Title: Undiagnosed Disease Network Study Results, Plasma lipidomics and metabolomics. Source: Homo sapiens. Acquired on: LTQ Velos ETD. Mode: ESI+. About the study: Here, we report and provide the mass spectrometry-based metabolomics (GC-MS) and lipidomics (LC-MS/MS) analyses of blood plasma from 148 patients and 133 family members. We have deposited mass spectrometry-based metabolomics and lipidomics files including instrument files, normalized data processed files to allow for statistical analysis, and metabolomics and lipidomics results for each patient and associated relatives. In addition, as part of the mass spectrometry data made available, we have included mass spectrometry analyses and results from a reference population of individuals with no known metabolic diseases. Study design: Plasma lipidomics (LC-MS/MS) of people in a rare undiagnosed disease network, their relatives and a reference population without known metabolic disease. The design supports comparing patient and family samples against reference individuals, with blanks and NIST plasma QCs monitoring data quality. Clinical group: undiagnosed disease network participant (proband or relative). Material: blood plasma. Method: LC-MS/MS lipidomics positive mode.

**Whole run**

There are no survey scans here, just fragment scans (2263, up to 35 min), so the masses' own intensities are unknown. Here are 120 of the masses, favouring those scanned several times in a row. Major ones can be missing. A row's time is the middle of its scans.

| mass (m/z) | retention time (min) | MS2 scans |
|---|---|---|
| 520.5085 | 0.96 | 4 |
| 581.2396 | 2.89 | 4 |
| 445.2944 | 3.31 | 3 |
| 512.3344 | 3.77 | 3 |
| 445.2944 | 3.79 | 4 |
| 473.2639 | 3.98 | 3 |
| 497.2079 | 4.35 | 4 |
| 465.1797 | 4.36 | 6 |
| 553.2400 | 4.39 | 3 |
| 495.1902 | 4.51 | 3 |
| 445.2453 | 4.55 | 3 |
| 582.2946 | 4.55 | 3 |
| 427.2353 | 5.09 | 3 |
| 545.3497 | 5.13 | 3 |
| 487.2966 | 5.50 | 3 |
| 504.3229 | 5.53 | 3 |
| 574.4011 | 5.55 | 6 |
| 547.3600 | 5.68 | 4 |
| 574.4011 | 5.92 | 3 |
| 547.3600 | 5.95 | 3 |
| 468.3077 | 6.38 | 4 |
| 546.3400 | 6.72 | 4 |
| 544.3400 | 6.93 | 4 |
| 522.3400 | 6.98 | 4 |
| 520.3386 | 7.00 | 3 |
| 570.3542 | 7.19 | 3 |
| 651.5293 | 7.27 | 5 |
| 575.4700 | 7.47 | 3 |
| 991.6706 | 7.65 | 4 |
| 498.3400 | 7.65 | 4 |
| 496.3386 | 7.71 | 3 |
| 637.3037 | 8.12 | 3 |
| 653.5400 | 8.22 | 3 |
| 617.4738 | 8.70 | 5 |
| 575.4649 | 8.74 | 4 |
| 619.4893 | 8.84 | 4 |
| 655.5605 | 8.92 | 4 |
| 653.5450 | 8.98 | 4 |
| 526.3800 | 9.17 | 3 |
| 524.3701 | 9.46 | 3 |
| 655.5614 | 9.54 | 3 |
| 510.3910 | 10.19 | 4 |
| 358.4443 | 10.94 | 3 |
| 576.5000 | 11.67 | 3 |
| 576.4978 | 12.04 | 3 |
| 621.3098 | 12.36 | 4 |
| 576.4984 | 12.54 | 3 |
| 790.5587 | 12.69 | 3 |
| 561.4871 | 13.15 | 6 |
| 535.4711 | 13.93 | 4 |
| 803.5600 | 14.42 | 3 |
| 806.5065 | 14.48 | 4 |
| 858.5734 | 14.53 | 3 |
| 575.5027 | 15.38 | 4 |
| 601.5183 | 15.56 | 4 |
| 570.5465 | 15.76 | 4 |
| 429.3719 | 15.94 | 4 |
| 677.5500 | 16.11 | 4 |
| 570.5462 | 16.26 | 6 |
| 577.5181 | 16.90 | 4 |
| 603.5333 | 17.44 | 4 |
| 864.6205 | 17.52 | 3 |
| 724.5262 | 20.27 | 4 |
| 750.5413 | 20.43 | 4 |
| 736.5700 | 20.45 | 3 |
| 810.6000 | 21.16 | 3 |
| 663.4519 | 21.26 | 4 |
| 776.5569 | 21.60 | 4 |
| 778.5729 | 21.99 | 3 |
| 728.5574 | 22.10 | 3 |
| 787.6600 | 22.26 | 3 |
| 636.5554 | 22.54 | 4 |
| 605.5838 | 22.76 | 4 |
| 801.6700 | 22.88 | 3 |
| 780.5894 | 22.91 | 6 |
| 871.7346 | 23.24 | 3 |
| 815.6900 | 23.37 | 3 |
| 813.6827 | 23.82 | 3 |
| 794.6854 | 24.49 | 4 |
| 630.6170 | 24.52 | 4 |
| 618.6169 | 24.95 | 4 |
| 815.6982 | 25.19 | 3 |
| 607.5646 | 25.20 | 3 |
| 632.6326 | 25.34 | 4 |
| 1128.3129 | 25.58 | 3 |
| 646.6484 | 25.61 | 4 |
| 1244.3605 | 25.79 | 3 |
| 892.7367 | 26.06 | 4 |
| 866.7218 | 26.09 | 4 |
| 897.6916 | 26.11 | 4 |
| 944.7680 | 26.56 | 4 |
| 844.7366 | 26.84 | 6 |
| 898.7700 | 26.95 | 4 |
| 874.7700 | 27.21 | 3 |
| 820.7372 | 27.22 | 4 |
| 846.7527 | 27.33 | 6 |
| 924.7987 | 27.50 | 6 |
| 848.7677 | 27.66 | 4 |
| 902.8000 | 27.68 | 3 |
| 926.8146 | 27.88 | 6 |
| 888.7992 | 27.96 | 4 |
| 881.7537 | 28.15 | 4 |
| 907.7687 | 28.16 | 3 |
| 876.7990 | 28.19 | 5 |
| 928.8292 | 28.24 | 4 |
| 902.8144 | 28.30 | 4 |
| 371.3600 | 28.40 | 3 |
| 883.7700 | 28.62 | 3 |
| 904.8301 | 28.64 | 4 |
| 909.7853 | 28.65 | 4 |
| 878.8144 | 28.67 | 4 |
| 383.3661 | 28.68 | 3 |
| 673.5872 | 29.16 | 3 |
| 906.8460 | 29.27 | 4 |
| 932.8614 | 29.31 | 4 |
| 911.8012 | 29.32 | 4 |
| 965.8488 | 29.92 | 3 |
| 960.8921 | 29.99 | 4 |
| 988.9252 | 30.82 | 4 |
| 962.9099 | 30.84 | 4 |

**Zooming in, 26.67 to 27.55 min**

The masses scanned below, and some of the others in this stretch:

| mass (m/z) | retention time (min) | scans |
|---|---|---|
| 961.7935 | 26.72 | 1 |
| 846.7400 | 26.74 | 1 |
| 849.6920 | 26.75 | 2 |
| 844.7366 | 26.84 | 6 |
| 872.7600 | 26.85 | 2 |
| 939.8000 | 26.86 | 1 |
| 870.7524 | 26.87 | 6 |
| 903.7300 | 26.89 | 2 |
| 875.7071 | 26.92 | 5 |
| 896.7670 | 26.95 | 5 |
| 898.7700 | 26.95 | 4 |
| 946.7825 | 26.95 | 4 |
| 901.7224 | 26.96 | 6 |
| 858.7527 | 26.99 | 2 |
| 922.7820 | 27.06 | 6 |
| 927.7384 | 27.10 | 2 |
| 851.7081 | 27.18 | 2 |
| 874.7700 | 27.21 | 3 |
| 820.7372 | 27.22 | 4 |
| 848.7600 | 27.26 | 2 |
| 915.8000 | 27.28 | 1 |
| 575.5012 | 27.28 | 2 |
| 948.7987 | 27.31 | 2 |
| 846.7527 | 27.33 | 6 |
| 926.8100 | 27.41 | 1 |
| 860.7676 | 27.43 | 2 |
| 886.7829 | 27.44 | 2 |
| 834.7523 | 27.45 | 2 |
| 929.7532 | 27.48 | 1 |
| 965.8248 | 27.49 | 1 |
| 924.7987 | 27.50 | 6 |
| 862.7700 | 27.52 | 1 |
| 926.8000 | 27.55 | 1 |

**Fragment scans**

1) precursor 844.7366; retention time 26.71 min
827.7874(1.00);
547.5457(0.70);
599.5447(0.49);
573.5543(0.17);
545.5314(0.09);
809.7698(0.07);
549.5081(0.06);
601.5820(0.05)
Composition C53H98NO6+; not identified further. A better scan would help confirm this.

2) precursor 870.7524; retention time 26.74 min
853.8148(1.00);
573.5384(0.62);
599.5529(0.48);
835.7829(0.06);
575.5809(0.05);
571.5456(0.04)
Composition C55H100NO6+; not identified further. A better scan would help confirm this.

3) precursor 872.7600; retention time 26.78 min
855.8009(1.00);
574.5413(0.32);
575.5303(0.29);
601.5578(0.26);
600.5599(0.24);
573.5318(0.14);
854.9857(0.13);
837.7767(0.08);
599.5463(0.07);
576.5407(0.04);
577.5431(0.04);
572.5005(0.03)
Composition C55H100NO6+; not identified further. The selected precursor is its M+2 isotope peak.

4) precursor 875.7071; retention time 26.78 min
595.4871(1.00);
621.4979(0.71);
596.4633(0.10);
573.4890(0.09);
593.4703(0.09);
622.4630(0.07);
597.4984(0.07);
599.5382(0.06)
Tentative composition C55H96NaO6+. A better scan would help confirm this.

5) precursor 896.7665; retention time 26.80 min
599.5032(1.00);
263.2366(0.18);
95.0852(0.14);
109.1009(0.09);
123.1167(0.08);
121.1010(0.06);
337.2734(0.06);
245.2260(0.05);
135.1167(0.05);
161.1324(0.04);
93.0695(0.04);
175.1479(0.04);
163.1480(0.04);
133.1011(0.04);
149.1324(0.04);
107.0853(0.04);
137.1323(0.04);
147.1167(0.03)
Level 3: TG 54:6 | C57H98O6 | [M+NH4]+. Only the total of carbons and double bonds is known.
Peaks:
m/z 93.0695 C7H9+
m/z 95.0852 C7H11+
m/z 109.1009 C8H13+
m/z 121.1010 C9H13+
m/z 123.1167 C9H15+
m/z 133.1011 C10H13+
m/z 135.1167 C10H15+
m/z 161.1324 C12H17+
m/z 163.1480 C12H19+
m/z 175.1479 C13H19+
m/z 245.2260 C18H29+
m/z 263.2366 C18H31O+
m/z 337.2734 C21H37O3+
m/z 599.5032 C39H67O4+

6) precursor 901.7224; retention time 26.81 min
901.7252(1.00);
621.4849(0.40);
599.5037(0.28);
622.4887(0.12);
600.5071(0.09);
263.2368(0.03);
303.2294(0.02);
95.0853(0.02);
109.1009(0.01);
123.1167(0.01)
Appears at about the same time as scan 5, and the two masses fit one molecule, C57H98O6, as [M+NH4]+ there and [M+Na]+ here. The ion is then C57H98NaO6+.
Peaks:
m/z 95.0853 C7H11+
m/z 263.2368 C18H31O+
m/z 303.2294 C18H32NaO2+
m/z 599.5037 C39H67O4+
m/z 901.7252 C57H98NaO6+ (precursor)

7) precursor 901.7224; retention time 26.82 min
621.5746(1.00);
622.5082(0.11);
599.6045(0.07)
Comes out with scan 5, and the two masses fit one molecule, C57H98O6, as [M+NH4]+ there and [M+Na]+ here. That would make the ion C57H98NaO6+.

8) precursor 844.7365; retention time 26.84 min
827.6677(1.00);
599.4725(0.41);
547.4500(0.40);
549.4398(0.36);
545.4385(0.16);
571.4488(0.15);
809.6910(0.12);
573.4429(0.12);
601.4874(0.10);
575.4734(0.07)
Composition C53H98NO6+; not identified further. A better scan would help confirm this. Much of the strong signal is not assigned to this ion.

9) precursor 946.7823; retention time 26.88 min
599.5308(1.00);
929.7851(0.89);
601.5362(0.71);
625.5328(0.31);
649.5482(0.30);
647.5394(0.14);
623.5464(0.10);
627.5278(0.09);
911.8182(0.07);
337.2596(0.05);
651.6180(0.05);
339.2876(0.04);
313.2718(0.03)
Tentative composition C61H104NO6+.

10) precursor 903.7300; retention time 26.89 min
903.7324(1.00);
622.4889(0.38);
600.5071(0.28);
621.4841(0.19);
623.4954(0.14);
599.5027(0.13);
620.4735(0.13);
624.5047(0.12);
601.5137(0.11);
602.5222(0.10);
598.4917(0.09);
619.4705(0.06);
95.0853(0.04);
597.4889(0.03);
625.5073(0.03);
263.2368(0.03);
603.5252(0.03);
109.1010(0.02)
Fragments with one fitting formula: 109.1010 C8H13+, 95.0853 C7H11+.

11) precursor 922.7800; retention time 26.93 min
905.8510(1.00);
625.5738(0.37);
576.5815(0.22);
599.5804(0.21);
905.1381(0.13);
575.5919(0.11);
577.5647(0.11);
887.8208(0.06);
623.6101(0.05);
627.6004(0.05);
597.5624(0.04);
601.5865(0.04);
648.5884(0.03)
Tentative composition C59H104NO6+. A better scan would help confirm this. Much of the strong signal is not assigned to this ion.

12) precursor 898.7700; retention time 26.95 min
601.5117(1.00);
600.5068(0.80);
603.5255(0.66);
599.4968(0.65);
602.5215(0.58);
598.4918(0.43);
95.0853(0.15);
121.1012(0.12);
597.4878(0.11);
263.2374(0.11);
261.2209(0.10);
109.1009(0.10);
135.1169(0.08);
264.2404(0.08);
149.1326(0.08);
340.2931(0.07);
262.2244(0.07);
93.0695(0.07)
Fragments with one fitting formula: 149.1326 C11H17+, 135.1169 C10H15+, 121.1012 C9H13+, 109.1009 C8H13+, 95.0853 C7H11+, 93.0695 C7H9+.

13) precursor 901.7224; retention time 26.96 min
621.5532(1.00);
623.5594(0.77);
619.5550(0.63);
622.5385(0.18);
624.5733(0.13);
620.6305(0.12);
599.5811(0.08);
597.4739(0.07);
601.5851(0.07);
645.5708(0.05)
Elutes with scan 5, and the two masses fit one molecule, C57H98O6, as [M+NH4]+ there and [M+Na]+ here. That would make the ion C57H98NaO6+.

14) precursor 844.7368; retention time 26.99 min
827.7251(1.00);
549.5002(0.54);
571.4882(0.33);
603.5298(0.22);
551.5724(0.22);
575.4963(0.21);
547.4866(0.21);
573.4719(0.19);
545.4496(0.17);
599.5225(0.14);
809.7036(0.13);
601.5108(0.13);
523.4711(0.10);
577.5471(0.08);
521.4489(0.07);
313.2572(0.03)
Composition C53H98NO6+; not identified further.

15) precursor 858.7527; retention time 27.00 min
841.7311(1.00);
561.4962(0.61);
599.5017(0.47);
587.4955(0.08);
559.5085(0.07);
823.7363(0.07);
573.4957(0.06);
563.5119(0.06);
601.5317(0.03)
Composition C54H100NO6+; not identified further. Class: Glycerolipids. A better scan would help confirm this.
Peaks:
m/z 559.5085 C37H67O3+
m/z 599.5017 C39H67O4+

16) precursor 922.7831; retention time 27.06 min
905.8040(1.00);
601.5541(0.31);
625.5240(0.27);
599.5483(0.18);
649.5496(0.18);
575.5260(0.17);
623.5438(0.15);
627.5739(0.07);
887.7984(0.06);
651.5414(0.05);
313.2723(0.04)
Tentative composition C59H104NO6+.

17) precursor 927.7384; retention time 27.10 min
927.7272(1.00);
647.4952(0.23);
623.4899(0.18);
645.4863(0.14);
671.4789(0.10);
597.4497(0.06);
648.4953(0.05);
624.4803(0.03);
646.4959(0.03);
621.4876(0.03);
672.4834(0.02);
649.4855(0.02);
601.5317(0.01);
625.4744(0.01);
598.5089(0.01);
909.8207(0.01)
Tentative composition C59H100NaO6+. A better scan would help confirm this.

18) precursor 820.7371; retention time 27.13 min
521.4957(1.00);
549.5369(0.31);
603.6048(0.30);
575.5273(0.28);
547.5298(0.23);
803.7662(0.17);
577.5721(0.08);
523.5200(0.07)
Tentative composition C51H98NO6+.

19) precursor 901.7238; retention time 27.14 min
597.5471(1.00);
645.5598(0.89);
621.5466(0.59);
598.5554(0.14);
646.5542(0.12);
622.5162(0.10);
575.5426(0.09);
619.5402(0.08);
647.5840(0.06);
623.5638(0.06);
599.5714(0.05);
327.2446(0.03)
This mass peaks at the same time as that of scan 5, and the two masses fit one molecule, C57H98O6, as [M+NH4]+ there and [M+Na]+ here. So this ion is probably C57H98NaO6+.
Peaks:
m/z 599.5714 C39H76NaO2+
m/z 619.5402 C41H72NaO2+
m/z 621.5466 C39H73O5+
m/z 646.5542 C41H74O5+•

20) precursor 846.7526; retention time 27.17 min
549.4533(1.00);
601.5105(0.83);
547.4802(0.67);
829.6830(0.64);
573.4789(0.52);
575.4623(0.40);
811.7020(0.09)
Tentative composition C53H100NO6+.

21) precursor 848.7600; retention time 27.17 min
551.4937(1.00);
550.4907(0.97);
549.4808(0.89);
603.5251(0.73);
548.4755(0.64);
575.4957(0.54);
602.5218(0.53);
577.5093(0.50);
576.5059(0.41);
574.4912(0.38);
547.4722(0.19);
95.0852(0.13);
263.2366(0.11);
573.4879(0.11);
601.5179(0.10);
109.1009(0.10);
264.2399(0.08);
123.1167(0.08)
Composition C53H100NO6+; not identified further. The selected precursor is its M+2 isotope peak.

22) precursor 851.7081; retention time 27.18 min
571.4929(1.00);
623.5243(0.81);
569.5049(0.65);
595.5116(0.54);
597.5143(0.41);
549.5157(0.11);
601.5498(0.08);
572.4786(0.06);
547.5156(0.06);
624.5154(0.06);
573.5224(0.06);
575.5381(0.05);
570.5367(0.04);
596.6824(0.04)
Ion C53H96NaO6+, likely [M+Na]+ of C53H96O6; structure open. Class: Glycerolipids. A better scan would help confirm this.
Peaks:
m/z 571.4929 C34H67O6+
m/z 623.5243 C38H71O6+

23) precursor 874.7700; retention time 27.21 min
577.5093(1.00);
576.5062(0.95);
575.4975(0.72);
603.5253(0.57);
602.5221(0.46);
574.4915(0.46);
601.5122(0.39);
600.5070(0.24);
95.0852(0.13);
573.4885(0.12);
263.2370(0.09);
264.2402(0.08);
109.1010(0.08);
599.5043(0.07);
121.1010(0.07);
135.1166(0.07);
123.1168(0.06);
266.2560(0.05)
Fragments with one fitting formula: 135.1166 C10H15+, 123.1168 C9H15+, 121.1010 C9H13+, 109.1010 C8H13+, 95.0852 C7H11+.

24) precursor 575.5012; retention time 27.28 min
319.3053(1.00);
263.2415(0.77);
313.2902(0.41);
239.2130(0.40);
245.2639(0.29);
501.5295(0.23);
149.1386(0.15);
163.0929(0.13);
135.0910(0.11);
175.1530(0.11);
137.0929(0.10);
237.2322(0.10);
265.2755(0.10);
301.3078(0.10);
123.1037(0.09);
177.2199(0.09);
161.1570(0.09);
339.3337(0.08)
Composition C37H67O4+; not identified further. A better scan would help confirm this. Much of the strong signal is not assigned to this ion.

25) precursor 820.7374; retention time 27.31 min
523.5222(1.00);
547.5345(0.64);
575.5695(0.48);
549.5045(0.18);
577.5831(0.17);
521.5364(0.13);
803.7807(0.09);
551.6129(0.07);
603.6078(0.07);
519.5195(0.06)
Composition C51H98NO6+; not identified further. A better scan would help confirm this.

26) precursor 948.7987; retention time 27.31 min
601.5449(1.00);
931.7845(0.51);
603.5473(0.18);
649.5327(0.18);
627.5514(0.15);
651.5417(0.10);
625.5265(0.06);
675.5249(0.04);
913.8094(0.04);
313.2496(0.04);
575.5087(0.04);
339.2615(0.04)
Composition C61H106NO6+; not identified further. A better scan would help confirm this.

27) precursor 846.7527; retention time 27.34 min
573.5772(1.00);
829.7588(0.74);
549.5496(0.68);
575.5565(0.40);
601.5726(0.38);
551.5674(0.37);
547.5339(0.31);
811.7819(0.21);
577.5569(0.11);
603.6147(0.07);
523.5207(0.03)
Tentative composition C53H100NO6+.

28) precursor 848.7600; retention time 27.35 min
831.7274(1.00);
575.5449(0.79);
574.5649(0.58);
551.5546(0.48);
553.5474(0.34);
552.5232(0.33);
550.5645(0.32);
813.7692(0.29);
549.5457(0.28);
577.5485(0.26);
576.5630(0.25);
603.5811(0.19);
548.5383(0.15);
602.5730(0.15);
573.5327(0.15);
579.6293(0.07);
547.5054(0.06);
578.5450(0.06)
Tentative composition C53H100NO6+. The selected precursor is its M+2 isotope peak.

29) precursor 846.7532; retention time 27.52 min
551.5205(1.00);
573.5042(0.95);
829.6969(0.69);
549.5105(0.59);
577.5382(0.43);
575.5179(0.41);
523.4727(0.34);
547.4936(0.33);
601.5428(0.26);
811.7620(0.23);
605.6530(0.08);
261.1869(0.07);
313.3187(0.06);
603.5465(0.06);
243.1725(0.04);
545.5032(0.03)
Composition C53H100NO6+; not identified further. A better scan would help confirm this.

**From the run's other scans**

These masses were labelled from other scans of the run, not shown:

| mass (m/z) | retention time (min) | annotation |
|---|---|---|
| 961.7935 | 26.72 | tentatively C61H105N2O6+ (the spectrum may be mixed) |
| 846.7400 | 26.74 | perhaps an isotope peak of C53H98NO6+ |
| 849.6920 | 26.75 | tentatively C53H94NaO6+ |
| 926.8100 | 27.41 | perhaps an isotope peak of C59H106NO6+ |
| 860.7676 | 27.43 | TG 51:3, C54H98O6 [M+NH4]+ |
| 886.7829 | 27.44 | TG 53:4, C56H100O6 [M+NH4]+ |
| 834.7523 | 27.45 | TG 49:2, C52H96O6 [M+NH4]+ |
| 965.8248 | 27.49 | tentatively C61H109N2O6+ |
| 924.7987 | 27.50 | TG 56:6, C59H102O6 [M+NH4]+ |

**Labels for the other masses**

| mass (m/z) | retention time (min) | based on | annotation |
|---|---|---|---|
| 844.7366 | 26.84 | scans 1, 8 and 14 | probably C53H98NO6+ |
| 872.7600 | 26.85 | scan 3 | perhaps an isotope peak of C55H100NO6+ |
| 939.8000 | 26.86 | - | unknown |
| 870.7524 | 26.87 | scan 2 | probably C55H100NO6+ |
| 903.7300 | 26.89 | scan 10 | unknown |
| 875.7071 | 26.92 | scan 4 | tentatively C55H96NaO6+ |
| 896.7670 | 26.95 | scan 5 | TG 54:6, C57H98O6 [M+NH4]+ |
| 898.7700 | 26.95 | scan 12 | unknown |
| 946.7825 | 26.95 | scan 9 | tentatively C61H104NO6+ |
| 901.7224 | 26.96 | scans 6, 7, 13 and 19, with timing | probably [M+Na]+ of the molecule that gives 896.7670 (TG 54:6) |
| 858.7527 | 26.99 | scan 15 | probably C54H100NO6+ |
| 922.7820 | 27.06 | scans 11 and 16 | tentatively C59H104NO6+ (the spectrum may be mixed) |
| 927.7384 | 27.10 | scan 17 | tentatively C59H100NaO6+ |
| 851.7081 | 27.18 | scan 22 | probably C53H96O6 [M+Na]+ |
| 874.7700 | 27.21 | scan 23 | unknown |
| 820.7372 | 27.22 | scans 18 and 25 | tentatively C51H98NO6+ |
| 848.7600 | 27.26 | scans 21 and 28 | perhaps an isotope peak of C53H100NO6+ |
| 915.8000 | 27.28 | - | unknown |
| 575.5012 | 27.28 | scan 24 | probably C37H67O4+ (the spectrum may be mixed) |
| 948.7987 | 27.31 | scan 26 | probably C61H106NO6+ |
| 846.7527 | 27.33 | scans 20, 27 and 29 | tentatively C53H100NO6+ |
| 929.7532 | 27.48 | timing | probably [M+Na]+ of the molecule that gives 924.7987 (TG 56:6) |
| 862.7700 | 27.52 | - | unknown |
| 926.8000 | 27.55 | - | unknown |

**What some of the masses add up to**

- At 26.95 min, 2 masses probably come from one molecule, TG 54:6 (C57H98O6): 896.7670 [M+NH4]+ and 901.7224 [M+Na]+.
- At 27.50 min, 2 masses probably come from one molecule, TG 56:6 (C59H102O6): 924.7987 [M+NH4]+ and 929.7532 [M+Na]+.